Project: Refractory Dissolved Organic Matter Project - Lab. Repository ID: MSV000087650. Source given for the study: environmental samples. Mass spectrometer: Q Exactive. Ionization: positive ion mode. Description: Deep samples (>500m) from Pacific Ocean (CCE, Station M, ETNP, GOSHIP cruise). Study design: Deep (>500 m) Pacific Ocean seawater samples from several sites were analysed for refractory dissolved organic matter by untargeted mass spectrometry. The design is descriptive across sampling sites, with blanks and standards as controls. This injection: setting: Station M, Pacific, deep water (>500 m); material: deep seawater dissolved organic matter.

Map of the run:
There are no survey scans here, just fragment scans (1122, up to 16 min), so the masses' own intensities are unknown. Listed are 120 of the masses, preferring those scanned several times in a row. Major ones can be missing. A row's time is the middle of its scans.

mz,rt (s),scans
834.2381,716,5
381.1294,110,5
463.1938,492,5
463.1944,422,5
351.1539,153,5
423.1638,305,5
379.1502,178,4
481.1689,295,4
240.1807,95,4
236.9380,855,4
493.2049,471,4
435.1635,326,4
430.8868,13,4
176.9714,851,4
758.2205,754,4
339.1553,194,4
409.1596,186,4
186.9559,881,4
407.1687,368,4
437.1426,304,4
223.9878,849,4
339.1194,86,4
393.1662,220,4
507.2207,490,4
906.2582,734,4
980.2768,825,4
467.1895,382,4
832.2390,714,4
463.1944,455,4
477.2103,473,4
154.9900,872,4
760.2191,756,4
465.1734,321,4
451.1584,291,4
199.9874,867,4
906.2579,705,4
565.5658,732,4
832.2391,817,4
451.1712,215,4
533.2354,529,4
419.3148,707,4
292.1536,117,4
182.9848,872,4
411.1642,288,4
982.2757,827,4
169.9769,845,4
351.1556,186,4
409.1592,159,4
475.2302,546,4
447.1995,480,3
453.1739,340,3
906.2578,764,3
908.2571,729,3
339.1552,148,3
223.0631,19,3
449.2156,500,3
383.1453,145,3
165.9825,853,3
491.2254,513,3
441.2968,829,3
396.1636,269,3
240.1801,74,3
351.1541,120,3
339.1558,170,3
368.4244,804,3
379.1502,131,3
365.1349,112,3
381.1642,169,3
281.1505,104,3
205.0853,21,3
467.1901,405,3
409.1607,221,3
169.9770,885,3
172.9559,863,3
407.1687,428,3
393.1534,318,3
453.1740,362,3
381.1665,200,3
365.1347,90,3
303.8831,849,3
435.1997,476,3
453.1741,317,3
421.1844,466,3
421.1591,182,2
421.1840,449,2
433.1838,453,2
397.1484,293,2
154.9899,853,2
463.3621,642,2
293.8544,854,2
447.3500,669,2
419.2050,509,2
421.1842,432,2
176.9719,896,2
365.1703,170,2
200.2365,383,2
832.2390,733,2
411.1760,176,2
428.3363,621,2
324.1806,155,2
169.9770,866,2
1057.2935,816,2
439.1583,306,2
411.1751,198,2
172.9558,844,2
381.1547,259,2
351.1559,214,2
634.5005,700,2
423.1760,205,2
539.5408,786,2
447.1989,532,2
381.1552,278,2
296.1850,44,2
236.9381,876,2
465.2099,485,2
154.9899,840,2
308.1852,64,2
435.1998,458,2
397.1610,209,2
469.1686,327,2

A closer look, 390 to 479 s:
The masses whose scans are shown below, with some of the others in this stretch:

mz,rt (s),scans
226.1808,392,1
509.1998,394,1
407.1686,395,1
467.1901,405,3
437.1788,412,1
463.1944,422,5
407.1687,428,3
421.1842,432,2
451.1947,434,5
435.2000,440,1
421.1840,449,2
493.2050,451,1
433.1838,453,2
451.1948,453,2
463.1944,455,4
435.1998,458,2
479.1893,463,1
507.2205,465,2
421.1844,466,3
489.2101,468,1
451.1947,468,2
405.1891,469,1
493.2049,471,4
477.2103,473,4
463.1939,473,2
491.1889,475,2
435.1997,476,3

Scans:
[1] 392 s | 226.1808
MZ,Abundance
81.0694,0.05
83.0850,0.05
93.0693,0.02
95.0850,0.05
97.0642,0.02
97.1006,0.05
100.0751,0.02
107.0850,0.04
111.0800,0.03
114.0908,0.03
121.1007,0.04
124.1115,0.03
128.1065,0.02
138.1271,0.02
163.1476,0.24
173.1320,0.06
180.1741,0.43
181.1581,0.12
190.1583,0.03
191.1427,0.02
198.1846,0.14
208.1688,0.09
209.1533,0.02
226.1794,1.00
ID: Ion formula C13H24NO2+; adduct and structure open.
Fragment ions: 81.0694 C6H9+; 83.0850 C6H11+; 93.0693 C7H9+; 95.0850 C7H11+; 97.0642 C6H9O+; 97.1006 C7H13+; 100.0751 C5H10NO+; 107.0850 C8H11+; 111.0800 C7H11O+; 114.0908 C6H12NO+; 121.1007 C9H13+; 124.1115 C8H14N+; 128.1065 C7H14NO+; 138.1271 C9H16N+; 163.1476 C12H19+; 173.1320 C13H17+; 180.1741 C12H22N+; 181.1581 C12H21O+; 190.1583 C13H20N+; 191.1427 C13H19O+; 198.1846 C12H24NO+; 208.1688 C13H22NO+; 209.1533 C13H21O2+; 226.1794 C13H24NO2+ precursor

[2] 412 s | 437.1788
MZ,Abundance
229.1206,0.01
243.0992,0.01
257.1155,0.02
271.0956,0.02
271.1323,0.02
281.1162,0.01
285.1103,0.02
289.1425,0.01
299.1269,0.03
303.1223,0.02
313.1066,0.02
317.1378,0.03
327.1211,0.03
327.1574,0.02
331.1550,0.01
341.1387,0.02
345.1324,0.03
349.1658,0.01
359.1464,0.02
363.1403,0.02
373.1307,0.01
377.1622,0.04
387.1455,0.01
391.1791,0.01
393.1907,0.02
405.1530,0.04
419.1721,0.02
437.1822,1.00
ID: Neutral losses: CH4O to 405.1530, C6H12O6 to 257.1155.

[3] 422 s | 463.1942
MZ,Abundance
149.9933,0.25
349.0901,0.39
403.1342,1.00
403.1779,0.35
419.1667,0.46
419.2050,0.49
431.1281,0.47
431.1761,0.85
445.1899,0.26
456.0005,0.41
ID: Ion formula probably C24H31O9+. This scan alone may not settle the call.

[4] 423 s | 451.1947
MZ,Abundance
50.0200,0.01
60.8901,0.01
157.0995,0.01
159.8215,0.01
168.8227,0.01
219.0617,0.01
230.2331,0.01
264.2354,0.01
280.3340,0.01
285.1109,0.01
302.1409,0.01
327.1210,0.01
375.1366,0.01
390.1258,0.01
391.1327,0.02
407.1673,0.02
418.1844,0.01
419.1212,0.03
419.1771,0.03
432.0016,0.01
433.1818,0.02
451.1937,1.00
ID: Ion formula probably C23H31O9+. This scan alone may not settle the call.

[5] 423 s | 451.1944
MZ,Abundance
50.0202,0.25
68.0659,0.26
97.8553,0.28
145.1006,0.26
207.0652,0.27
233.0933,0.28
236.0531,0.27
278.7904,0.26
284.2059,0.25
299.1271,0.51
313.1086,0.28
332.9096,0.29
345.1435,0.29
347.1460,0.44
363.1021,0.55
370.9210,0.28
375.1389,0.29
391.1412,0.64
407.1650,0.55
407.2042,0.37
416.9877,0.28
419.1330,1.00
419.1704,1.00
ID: Ion formula probably C23H31O9+. This scan alone may not settle the call.

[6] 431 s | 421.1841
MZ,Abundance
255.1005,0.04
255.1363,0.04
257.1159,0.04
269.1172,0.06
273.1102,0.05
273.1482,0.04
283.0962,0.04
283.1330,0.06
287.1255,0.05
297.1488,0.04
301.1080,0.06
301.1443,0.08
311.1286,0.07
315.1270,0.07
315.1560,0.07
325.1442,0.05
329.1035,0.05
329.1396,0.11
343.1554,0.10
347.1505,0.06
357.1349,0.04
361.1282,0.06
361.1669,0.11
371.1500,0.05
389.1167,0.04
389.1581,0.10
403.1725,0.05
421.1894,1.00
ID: Neutral losses: H2O to 403.1725, CH4O to 389.1581.

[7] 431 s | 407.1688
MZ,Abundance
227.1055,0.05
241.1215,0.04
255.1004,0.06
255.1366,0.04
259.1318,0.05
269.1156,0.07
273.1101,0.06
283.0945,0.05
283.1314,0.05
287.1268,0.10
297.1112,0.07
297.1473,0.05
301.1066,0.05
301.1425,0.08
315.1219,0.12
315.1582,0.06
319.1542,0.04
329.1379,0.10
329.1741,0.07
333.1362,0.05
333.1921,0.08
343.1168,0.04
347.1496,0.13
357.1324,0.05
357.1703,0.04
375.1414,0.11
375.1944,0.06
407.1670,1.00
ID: Likely formula C21H26O8 ([M+H]+, ion C21H27O8+).
Fragment ions: 227.1055 C15H15O2+; 241.1215 C16H17O2+; 255.1004 C16H15O3+; 255.1366 C17H19O2+; 259.1318 C16H19O3+; 269.1156 C17H17O3+; 273.1101 C16H17O4+; 283.1314 C18H19O3+; 287.1268 C17H19O4+; 297.1112 C18H17O4+; 297.1473 C19H21O3+; 301.1066 C17H17O5+; 301.1425 C18H21O4+; 315.1219 C18H19O5+; 315.1582 C19H23O4+; 329.1379 C19H21O5+; 329.1741 C20H25O4+; 343.1168 C19H19O6+; 357.1324 C20H21O6+; 375.1414 C20H23O7+; 407.1670 C21H27O8+ precursor

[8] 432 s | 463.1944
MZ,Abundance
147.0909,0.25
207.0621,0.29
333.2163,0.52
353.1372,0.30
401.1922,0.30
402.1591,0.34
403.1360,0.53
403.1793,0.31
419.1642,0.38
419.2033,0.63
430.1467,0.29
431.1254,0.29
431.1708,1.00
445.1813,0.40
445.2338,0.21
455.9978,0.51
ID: Neutral losses: CO2 to 419.2033. Fragments with one fitting formula: 147.0909 C9H11N2+.

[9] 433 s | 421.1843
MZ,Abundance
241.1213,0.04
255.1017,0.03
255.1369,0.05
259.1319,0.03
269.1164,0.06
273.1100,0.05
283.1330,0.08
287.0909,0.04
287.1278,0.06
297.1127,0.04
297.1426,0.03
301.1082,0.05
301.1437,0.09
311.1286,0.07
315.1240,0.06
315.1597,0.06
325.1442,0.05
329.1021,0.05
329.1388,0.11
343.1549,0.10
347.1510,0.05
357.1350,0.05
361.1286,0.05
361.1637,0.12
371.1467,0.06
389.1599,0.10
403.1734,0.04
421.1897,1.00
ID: Neutral losses: H2O to 403.1734, C2H4O2 to 361.1637, C6H10O5 to 259.1319, C6H12O6 to 241.1213.

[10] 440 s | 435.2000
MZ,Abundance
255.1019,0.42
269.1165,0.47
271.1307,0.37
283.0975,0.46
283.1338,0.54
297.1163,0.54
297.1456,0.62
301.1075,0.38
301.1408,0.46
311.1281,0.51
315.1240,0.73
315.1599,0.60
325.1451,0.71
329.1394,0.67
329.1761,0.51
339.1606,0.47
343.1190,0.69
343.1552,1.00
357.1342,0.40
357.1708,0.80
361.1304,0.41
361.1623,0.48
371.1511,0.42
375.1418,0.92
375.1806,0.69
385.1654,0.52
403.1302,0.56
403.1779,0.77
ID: Ion formula C23H31O8+; adduct and structure open. This scan alone may not settle the call.

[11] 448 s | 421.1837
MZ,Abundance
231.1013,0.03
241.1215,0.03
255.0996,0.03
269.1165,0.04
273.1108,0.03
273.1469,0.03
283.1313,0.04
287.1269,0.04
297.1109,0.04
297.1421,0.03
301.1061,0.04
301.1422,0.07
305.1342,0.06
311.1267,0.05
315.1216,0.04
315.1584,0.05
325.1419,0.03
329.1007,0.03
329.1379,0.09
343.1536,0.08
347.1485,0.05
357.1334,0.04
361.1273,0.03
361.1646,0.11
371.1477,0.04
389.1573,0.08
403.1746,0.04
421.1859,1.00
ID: Likely formula C22H28O8 ([M+H]+, ion C22H29O8+).
Fragment ions: 231.1013 C14H15O3+; 241.1215 C16H17O2+; 255.0996 C16H15O3+; 269.1165 C17H17O3+; 273.1108 C16H17O4+; 273.1469 C17H21O3+; 283.1313 C18H19O3+; 287.1269 C17H19O4+; 301.1061 C17H17O5+; 301.1422 C18H21O4+; 311.1267 C19H19O4+; 315.1216 C18H19O5+; 315.1584 C19H23O4+; 325.1419 C20H21O4+; 329.1379 C19H21O5+; 343.1536 C20H23O5+; 347.1485 C19H23O6+; 357.1334 C20H21O6+; 361.1273 C19H21O7+; 361.1646 C20H25O6+; 371.1477 C21H23O6+; 389.1573 C21H25O7+; 403.1746 C22H27O7+; 421.1859 C22H29O8+ precursor

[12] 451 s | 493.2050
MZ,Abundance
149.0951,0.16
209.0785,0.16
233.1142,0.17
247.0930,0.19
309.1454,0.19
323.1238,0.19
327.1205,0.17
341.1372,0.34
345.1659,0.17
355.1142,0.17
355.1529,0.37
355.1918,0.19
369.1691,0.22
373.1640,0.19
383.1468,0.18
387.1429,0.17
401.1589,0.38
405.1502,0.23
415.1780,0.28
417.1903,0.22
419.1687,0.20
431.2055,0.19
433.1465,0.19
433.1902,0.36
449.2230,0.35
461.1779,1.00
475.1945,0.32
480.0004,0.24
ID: Neutral losses: H2O to 475.1945, CH4O to 461.1779. Formula candidates: C19H34N4O9P+, score 0.22.

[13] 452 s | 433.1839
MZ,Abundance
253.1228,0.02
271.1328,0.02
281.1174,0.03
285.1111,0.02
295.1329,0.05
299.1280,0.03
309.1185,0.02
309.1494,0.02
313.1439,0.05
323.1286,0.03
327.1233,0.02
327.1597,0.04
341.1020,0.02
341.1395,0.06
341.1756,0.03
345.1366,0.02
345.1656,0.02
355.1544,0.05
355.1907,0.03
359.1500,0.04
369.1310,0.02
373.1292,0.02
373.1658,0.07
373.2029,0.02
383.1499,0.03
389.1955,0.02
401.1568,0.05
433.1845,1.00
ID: Ion formula probably C23H29O8+. This ion alone may not settle the call.

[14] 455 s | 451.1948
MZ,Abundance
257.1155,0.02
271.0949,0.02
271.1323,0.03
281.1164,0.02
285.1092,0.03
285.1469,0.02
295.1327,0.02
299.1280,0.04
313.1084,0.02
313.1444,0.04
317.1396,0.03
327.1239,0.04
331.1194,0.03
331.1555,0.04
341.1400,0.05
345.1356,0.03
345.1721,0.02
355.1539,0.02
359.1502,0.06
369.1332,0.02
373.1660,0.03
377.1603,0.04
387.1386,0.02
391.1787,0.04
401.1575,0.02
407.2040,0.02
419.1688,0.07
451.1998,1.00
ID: Neutral losses: CH4O to 419.1688, CO2 to 407.2040, C6H12O6 to 271.1323.

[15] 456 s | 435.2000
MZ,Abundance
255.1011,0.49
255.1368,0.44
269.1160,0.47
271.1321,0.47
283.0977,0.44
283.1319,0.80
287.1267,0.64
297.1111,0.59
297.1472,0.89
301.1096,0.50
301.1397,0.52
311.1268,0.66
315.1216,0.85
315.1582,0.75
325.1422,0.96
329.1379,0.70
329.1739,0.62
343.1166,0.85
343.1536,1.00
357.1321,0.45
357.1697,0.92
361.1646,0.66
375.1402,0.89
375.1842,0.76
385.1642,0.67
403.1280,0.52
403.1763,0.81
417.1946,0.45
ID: Likely formula C23H30O8 ([M+H]+, ion C23H31O8+).
Fragment ions: 255.1011 C16H15O3+; 255.1368 C17H19O2+; 269.1160 C17H17O3+; 271.1321 C17H19O3+; 283.1319 C18H19O3+; 287.1267 C17H19O4+; 297.1472 C19H21O3+; 315.1216 C18H19O5+; 315.1582 C19H23O4+; 325.1422 C20H21O4+; 329.1379 C19H21O5+; 329.1739 C20H25O4+; 343.1536 C20H23O5+; 357.1321 C20H21O6+; 357.1697 C21H25O5+; 361.1646 C20H25O6+; 385.1642 C22H25O6+

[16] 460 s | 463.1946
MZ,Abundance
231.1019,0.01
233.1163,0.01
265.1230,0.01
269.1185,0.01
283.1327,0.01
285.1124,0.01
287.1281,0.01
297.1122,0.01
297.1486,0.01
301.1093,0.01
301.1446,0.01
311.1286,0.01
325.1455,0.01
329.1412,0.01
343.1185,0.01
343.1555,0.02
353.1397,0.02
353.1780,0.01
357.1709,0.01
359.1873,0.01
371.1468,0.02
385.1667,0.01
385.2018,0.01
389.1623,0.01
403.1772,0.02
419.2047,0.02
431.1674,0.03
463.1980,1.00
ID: Neutral losses: CH4O to 431.1674, CO2 to 419.2047.

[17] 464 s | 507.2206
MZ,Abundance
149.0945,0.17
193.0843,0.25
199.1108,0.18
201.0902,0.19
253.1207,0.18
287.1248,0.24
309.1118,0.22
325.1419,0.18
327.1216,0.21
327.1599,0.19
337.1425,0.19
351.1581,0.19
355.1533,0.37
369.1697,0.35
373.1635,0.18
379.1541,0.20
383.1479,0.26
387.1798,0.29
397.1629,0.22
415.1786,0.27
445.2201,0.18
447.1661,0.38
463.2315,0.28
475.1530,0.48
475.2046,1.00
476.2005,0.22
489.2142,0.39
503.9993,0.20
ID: Ion formula probably C26H35O10+.

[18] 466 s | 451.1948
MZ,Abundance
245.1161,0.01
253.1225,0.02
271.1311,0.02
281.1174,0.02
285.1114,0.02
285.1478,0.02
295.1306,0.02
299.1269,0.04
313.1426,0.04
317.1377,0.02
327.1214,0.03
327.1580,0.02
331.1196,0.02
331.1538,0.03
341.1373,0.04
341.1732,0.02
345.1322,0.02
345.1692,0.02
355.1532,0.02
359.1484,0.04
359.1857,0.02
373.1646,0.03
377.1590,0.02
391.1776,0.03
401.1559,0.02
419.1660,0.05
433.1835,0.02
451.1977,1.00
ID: Neutral losses: H2O to 433.1835, C6H12O6 to 271.1311.

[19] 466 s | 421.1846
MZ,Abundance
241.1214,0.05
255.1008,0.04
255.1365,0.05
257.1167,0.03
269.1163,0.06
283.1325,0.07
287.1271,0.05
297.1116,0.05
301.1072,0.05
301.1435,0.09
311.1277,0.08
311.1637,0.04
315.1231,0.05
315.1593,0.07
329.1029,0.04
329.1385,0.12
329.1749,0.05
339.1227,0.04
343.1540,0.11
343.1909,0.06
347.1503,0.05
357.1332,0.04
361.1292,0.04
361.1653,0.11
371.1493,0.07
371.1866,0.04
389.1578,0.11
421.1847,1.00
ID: Likely formula C22H28O8 ([M+H]+, ion C22H29O8+).
Fragment ions: 241.1214 C16H17O2+; 255.1008 C16H15O3+; 255.1365 C17H19O2+; 257.1167 C16H17O3+; 269.1163 C17H17O3+; 283.1325 C18H19O3+; 287.1271 C17H19O4+; 301.1072 C17H17O5+; 301.1435 C18H21O4+; 311.1277 C19H19O4+; 311.1637 C20H23O3+; 329.1385 C19H21O5+; 329.1749 C20H25O4+; 339.1227 C20H19O5+; 343.1540 C20H23O5+; 357.1332 C20H21O6+; 389.1578 C21H25O7+; 421.1847 C22H29O8+ precursor

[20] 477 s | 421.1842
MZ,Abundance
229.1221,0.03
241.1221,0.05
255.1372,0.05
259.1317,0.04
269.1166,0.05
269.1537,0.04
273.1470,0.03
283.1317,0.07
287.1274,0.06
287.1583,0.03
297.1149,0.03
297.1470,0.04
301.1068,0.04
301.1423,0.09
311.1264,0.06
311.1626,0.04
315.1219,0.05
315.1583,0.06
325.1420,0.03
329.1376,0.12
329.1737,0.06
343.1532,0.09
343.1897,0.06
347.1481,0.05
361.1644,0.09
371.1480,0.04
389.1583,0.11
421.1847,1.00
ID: Likely formula C22H28O8 ([M+H]+, ion C22H29O8+).
Fragment ions: 229.1221 C15H17O2+; 241.1221 C16H17O2+; 255.1372 C17H19O2+; 259.1317 C16H19O3+; 269.1166 C17H17O3+; 269.1537 C18H21O2+; 273.1470 C17H21O3+; 283.1317 C18H19O3+; 287.1274 C17H19O4+; 297.1470 C19H21O3+; 301.1068 C17H17O5+; 301.1423 C18H21O4+; 311.1264 C19H19O4+; 311.1626 C20H23O3+; 315.1219 C18H19O5+; 315.1583 C19H23O4+; 325.1420 C20H21O4+; 329.1376 C19H21O5+; 329.1737 C20H25O4+; 343.1532 C20H23O5+; 343.1897 C21H27O4+; 347.1481 C19H23O6+; 361.1644 C20H25O6+; 371.1480 C21H23O6+; 389.1583 C21H25O7+; 421.1847 C22H29O8+ precursor

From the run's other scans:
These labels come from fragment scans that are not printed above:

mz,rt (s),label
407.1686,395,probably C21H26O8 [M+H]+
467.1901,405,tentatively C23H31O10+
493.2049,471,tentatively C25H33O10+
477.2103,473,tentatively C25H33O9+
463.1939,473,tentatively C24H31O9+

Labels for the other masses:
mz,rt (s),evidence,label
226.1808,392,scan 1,C13H24NO2+
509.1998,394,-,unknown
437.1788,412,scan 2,unknown
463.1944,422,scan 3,tentatively C24H31O9+
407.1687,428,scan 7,probably C21H26O8 [M+H]+
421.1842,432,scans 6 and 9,unknown
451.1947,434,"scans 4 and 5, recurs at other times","tentatively C23H31O9+ (perhaps background, or a peak's tail)"
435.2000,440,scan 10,probably C23H31O8+
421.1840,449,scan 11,probably C22H28O8 [M+H]+
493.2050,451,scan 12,unknown
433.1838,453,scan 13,tentatively C23H29O8+
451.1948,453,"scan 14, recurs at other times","unknown (perhaps background, or a peak's tail)"
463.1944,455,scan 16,unknown
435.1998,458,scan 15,probably C23H30O8 [M+H]+
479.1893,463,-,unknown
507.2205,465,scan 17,tentatively C26H35O10+
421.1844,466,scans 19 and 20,probably C22H28O8 [M+H]+
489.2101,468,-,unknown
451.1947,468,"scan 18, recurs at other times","unknown (perhaps background, or a peak's tail)"
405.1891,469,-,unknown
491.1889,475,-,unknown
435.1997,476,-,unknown